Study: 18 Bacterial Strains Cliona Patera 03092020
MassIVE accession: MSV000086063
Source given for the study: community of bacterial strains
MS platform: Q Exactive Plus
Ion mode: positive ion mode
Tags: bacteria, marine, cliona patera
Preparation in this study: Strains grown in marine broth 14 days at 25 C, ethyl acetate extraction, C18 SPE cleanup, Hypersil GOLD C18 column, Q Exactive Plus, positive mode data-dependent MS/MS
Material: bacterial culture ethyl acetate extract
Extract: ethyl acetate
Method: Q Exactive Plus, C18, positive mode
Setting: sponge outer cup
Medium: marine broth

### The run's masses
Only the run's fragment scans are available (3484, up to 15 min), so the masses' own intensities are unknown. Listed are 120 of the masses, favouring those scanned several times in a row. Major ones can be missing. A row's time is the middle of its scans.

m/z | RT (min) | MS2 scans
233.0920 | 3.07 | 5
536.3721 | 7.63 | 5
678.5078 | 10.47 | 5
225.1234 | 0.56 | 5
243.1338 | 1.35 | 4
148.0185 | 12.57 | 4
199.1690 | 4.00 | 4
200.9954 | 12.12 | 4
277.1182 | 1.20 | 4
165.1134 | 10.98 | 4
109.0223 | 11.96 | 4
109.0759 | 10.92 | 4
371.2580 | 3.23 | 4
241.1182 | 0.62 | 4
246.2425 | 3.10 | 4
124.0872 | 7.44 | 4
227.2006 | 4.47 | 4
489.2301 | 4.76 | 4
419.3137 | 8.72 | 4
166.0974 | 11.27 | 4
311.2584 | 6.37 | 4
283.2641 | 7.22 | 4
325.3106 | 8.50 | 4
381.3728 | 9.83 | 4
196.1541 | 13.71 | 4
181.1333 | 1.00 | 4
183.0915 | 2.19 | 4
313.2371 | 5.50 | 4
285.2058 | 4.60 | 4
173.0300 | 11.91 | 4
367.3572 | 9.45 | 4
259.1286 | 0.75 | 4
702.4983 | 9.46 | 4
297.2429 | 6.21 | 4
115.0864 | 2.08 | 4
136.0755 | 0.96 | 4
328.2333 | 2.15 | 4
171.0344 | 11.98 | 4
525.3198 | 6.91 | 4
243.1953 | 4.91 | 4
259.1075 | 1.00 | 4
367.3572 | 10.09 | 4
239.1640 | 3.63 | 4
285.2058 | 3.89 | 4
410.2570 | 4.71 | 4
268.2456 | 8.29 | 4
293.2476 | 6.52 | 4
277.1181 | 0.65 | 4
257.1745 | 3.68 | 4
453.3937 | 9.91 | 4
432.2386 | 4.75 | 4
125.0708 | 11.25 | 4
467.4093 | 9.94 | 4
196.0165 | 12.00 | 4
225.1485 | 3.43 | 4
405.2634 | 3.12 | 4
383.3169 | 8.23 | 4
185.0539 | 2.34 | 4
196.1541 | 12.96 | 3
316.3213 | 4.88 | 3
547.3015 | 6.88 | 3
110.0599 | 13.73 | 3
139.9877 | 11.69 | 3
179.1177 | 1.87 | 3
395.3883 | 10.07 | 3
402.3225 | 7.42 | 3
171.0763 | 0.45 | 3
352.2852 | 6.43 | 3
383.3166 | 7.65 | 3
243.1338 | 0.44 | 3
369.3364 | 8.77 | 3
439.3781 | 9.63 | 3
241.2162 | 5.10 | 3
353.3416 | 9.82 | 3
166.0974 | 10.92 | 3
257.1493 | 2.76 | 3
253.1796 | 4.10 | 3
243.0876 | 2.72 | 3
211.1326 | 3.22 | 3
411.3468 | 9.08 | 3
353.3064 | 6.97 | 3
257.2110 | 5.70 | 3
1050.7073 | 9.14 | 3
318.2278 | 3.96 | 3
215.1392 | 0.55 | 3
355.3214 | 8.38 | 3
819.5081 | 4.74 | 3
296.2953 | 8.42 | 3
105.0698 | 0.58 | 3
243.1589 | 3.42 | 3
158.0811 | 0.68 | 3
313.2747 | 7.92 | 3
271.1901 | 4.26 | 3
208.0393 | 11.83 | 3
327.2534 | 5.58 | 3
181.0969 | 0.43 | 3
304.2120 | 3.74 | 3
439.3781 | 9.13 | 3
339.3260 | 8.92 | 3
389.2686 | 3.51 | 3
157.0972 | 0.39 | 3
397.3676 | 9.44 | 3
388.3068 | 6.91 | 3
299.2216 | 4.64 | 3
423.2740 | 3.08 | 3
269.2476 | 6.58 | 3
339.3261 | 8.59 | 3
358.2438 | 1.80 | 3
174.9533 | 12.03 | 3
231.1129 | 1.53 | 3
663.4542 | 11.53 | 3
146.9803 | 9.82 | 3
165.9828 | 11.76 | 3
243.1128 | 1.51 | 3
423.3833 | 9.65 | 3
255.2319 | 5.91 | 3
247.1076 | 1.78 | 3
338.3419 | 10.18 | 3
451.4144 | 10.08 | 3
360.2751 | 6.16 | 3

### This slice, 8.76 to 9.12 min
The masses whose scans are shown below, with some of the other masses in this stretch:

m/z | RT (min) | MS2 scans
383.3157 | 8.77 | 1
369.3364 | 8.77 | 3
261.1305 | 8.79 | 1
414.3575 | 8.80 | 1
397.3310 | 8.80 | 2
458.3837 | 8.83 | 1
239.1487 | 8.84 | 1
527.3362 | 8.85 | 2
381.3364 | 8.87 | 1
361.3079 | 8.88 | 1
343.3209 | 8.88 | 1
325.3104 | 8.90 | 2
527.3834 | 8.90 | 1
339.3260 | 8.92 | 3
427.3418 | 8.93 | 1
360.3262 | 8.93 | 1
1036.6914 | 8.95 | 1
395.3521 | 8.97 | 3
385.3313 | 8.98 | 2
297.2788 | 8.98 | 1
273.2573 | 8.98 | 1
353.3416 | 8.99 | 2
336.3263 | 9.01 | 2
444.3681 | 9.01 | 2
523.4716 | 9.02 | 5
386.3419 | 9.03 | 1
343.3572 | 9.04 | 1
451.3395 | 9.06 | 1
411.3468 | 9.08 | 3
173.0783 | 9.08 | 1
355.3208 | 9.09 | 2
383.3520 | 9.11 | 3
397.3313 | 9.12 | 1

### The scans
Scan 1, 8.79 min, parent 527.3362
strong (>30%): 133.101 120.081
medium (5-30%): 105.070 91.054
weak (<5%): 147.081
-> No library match. No confident formula. Fragments with one fitting formula: 133.101 C10H13+, 120.081 C8H10N+, 105.070 C8H9+, 91.054 C7H7+. Commonly read as 120.081 (phenylalanine immonium), 91.054 (benzyl or tropylium), though other structures fit.

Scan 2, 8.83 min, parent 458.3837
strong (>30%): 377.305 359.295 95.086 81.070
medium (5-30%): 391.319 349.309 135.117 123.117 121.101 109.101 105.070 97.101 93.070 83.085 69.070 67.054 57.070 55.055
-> Assigned product ions: 377.305 C24H41O3+, 359.295 C24H39O2+, 95.086 C7H11+, 81.070 C6H9+. Composition C26H52NO5+; not identified further. Confidence 1.00.

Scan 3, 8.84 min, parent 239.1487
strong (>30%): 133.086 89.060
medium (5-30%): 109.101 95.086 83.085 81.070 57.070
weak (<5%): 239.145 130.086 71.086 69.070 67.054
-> Fragments: 133.086 C6H13O3+, 95.086 C7H11+, 89.060 C4H9O2+. Likely pentaethylene glycol, OCCOCCOCCOCCOCCO (C10H22O6, [M+H]+). Confidence 0.86. Likely class: Organooxygen compounds.
Possible structures for C10H22O6 [M+H]+ (probability): pentaethylene glycol, OCCOCCOCCOCCOCCO (0.86); other (0.14)

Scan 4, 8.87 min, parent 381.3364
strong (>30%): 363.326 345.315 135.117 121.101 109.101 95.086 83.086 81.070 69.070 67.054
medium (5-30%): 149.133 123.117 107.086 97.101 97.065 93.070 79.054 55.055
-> Peaks explained: 363.326 C24H43O2+, 95.086 C7H11+. Composition C24H45O3+; not identified further. Confidence 0.99.

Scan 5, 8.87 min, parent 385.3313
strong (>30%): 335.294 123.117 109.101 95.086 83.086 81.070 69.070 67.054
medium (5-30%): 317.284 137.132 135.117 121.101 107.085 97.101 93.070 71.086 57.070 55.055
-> Assigned ions: 109.101 C8H13+, 95.086 C7H11+, 81.070 C6H9+. Composition C23H45O4+; not identified further. Confidence 1.00. Likely class: Fatty Acyls.

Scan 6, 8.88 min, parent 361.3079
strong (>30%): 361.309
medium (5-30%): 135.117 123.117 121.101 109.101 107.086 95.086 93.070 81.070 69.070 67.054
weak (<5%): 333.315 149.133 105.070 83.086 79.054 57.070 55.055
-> Assigned product ions: 95.086 C7H11+, 93.070 C7H9+, 81.070 C6H9+. Tentatively the lipid FA 24:3;O (C24H42O3, [M+H-H2O]+). Confidence 0.57.

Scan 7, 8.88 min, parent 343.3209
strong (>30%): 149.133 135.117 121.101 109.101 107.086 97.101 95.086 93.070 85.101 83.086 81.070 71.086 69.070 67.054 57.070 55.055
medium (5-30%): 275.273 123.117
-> Fragments: 95.086 C7H11+, 69.070 C5H9+, 57.070 C4H9+. Likely formula C21H42O3 ([M+H]+, ion C21H43O3+). Confidence 0.99. Likely class: Fatty Acyls.
Possible structures for C21H42O3 [M+H]+ (probability): methyl 14-hydroxyicosanoate, CCCCCCC(O)CCCCCCCCCCCCC(=O)OC (0.10); methyl 11-hydroxyicosanoate, CCCCCCCCCC(O)CCCCCCCCCC(=O)OC (0.07); methyl 15-hydroxyicosanoate, CCCCCC(O)CCCCCCCCCCCCCC(=O)OC (0.05); methyl 12-hydroxyicosanoate, CCCCCCCCC(O)CCCCCCCCCCC(=O)OC (0.04); Methyl 20-hydroxyeicosanoate, COC(=O)CCCCCCCCCCCCCCCCCCCO (0.04); other (0.70)

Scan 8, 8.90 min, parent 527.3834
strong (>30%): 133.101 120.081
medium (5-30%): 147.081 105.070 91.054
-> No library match. Tentative formulas, best first: C32H51N2O4+, score 0.38. Fragments with one fitting formula: 133.101 C10H13+, 120.081 C8H10N+, 105.070 C8H9+, 91.054 C7H7+. Commonly read as 120.081 (phenylalanine immonium), 91.054 (benzyl or tropylium), though other structures fit.

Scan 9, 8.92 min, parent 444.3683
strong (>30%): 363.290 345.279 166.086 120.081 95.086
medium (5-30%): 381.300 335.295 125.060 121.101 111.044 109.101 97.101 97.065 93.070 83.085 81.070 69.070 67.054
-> Fragments: 363.290 C23H39O3+, 345.279 C23H37O2+, 166.086 C9H12NO2+. Best ion formula, uncertain: C25H50NO5+. Confidence 0.70.

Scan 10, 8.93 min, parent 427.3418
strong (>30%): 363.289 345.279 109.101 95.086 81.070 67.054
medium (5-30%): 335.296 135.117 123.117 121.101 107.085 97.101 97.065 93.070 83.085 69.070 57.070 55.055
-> Assigned product ions: 363.289 C23H39O3+, 95.086 C7H11+. Formula C25H46O5 ([M+H]+), rings plus double bonds: 3. No structure assigned.

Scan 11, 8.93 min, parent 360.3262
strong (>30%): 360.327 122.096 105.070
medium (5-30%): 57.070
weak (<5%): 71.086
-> Peaks explained: 122.096 C8H12N+, 105.070 C8H9+, 71.086 C5H11+, 57.070 C4H9+. Likely formula C24H41NO ([M+H]+, ion C24H42NO+). Confidence 0.99.

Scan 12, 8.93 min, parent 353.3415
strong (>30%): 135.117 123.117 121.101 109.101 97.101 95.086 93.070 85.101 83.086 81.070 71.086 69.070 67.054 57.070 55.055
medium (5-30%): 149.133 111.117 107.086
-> Fragment formulas: 109.101 C8H13+, 95.086 C7H11+, 83.086 C6H11+, 81.070 C6H9+, 69.070 C5H9+, 57.070 C4H9+. Probably FA 23:1, C23H44O2, as [M+H]+. Confidence 0.83.

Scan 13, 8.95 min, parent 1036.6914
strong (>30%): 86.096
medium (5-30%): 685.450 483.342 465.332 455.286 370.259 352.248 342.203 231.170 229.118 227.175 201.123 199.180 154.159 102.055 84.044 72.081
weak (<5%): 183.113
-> [M+H]+ of C53H93N7O13; a weak lead is Pumilacidin B, CC(C)CCCCCCCCCC1CC(=O)NC(CCC(=O)O)C(=O)NC(CC(C)C)C(=O)NC(CC(C)C)C(=O)NC(CC(C)C)C(=O)NC(CC(=O)O)C(=O)NC(CC(C)C)C(=O)NC(C(C)C)C(=O)O1 or something close to it. Confidence 0.52.

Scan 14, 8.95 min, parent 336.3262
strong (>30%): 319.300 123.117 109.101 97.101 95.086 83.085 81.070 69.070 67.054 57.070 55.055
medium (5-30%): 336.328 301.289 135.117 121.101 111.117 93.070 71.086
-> Peaks explained: 95.086 C7H11+, 81.070 C6H9+, 69.070 C5H9+. Tentatively the lipid FA 22:2 amide (C22H41NO, [M+H]+). Confidence 0.92.

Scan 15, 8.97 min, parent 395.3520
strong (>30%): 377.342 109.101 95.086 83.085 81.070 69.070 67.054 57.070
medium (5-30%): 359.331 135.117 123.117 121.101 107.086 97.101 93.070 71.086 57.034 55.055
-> Assigned product ions: 377.342 C25H45O2+, 95.086 C7H11+, 81.070 C6H9+, 57.070 C4H9+. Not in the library, but it fragments like FA 22:1 offset by +56.0262 = +C3H4O. Formula C25H46O3, [M+H]+. Treat the relationship as a lead only.

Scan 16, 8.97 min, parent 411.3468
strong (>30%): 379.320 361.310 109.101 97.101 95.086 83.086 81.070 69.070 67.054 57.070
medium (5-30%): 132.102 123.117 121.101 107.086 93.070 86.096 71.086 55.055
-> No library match. No confident formula. Losses from the precursor: CH4O to 379.320. Fragments with one fitting formula: 109.101 C8H13+, 95.086 C7H11+, 83.086 C6H11+, 81.070 C6H9+, 69.070 C5H9+.

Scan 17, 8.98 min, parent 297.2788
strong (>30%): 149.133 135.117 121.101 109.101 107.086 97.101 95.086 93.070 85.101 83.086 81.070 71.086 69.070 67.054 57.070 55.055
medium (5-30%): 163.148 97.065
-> Assigned product ions: 95.086 C7H11+, 83.086 C6H11+, 81.070 C6H9+, 71.086 C5H11+, 69.070 C5H9+, 57.070 C4H9+. Tentatively the lipid FA 18:1 methyl ester (C19H36O2, [M+H]+). Confidence 0.63.

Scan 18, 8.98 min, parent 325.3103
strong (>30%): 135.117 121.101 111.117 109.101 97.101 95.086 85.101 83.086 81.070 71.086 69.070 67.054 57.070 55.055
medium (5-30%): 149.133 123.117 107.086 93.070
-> Comes out with scan 7, and together they fit one molecule, C21H42O3, as [M+H]+ there and [M+H-H2O]+ here. Going by this scan only: Probably FA 21:1, C21H40O2, as [M+H]+. Confidence 0.81.

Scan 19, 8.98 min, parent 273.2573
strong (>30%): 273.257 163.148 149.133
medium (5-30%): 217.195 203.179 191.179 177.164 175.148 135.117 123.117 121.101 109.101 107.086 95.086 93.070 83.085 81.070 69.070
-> Fragment formulas: 163.148 C12H19+, 149.133 C11H17+, 107.086 C8H11+, 95.086 C7H11+. Composition C20H33+; not identified further. Confidence 1.00.

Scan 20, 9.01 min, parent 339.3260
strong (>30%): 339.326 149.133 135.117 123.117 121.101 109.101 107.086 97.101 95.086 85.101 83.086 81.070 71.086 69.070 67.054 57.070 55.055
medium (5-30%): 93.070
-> Assigned ions: 95.086 C7H11+, 69.070 C5H9+, 57.070 C4H9+. Likely formula C22H44O3 ([M+H-H2O]+, ion C22H43O2+). Confidence 0.83. Likely class: Fatty Acyls.

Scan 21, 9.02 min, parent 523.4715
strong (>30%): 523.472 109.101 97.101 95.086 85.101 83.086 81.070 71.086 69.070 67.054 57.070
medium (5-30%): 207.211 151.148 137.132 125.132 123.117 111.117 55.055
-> Assigned ions: 95.086 C7H11+, 57.070 C4H9+. Composition C33H63O4+; not identified further. Confidence 1.00. Likely class: Glycerolipids.

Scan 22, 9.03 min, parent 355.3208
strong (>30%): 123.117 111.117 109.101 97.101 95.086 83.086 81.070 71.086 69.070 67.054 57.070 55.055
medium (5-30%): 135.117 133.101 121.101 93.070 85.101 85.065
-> Fragment formulas: 97.101 C7H13+, 95.086 C7H11+, 69.070 C5H9+. Composition C22H43O3+; not identified further. Confidence 1.00.

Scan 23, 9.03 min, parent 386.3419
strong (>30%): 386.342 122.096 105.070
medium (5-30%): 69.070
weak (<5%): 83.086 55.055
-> Peaks explained: 122.096 C8H12N+, 105.070 C8H9+, 83.086 C6H11+, 69.070 C5H9+, 55.055 C4H7+. Tentatively the lipid FA 18:1 amide of phenethylamine (C26H43NO, [M+H]+). Confidence 0.53.

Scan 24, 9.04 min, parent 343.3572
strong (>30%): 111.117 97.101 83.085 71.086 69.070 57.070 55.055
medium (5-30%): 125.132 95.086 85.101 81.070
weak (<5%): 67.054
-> Assigned ions: 97.101 C7H13+, 83.085 C6H11+, 69.070 C5H9+, 57.070 C4H9+. Likely formula C22H46O2 ([M+H]+, ion C22H47O2+). Confidence 0.94. Likely class: Fatty Acyls.
Possible structures for C22H46O2 [M+H]+ (probability): 1,22-Docosanediol, OCCCCCCCCCCCCCCCCCCCCCCO (0.06); docosane-1,13-diol, CCCCCCCCCC(O)CCCCCCCCCCCCO (0.05); CC(O)CCCCCCCCCCCCCCCCCCCCO (in silico) (0.03); CCCCCCCCCCC(O)CCCCCCCCCCCO (in silico) (0.03); other (0.83)

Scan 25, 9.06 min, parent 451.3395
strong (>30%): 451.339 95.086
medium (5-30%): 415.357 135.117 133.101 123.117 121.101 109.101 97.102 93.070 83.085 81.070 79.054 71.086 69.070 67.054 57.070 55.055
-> Composition C25H48NaO5+; not identified further. Another ion of the same compound would help confirm this. Confidence 0.94.

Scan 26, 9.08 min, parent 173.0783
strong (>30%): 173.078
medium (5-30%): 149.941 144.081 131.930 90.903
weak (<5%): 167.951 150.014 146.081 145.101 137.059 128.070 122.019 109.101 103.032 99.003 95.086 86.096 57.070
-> Best ion formula, uncertain: C6H14NaO4+.

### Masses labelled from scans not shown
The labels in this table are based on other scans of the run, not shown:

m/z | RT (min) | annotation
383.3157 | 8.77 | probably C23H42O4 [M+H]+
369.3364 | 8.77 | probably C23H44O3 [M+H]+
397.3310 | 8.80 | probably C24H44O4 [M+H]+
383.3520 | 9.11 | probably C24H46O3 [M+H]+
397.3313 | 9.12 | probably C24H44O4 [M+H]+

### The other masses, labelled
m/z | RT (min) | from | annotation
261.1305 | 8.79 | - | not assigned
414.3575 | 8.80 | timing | probably [M+NH4]+ of the molecule that gives 397.3310 (C24H44O4)
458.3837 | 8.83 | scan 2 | C26H52NO5+
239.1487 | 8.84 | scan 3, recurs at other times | likely pentaethylene glycol, C10H22O6 [M+H]+, usually a lab contaminant (perhaps background, or a peak's tail)
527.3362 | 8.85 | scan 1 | not assigned
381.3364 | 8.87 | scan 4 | C24H45O3+
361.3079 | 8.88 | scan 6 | tentatively FA 24:3;O, C24H42O3 [M+H-H2O]+
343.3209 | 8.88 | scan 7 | probably C21H42O3 [M+H]+
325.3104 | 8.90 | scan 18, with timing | likely FA 21:1, C21H40O2 [M+H]+, though it may just be [M+H-H2O]+ of the molecule that gives 343.3209 (C21H42O3)
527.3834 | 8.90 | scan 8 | not assigned
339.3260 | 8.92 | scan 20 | probably C22H44O3 [M+H-H2O]+
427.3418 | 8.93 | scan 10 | probably C25H46O5 [M+H]+
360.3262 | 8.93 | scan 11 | probably C24H41NO [M+H]+
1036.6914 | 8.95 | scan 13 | tentatively Pumilacidin B or an isomer, C53H93N7O13 [M+H]+
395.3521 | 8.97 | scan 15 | probably C25H46O3 [M+H]+
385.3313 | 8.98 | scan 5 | C23H45O4+
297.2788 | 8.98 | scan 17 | tentatively FA 18:1 methyl ester, C19H36O2 [M+H]+
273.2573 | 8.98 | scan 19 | C20H33+
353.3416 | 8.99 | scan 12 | likely FA 23:1, C23H44O2 [M+H]+
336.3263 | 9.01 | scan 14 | tentatively FA 22:2 amide, C22H41NO [M+H]+, usually a lab contaminant
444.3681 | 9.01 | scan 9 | tentatively C25H50NO5+
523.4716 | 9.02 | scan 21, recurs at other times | C33H63O4+ (perhaps background, or a peak's tail)
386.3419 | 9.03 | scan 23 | tentatively FA 18:1 amide of phenethylamine, C26H43NO [M+H]+
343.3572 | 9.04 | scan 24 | probably C22H46O2 [M+H]+
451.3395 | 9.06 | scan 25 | probably C25H48NaO5+
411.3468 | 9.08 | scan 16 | not assigned
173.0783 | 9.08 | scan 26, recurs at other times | tentatively C6H14NaO4+ (perhaps background, or a peak's tail)
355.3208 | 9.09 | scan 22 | C22H43O3+

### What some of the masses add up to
- At 8.80 min, 2 masses probably come from one molecule, C24H44O4: 397.3310 [M+H]+ and 414.3575 [M+NH4]+.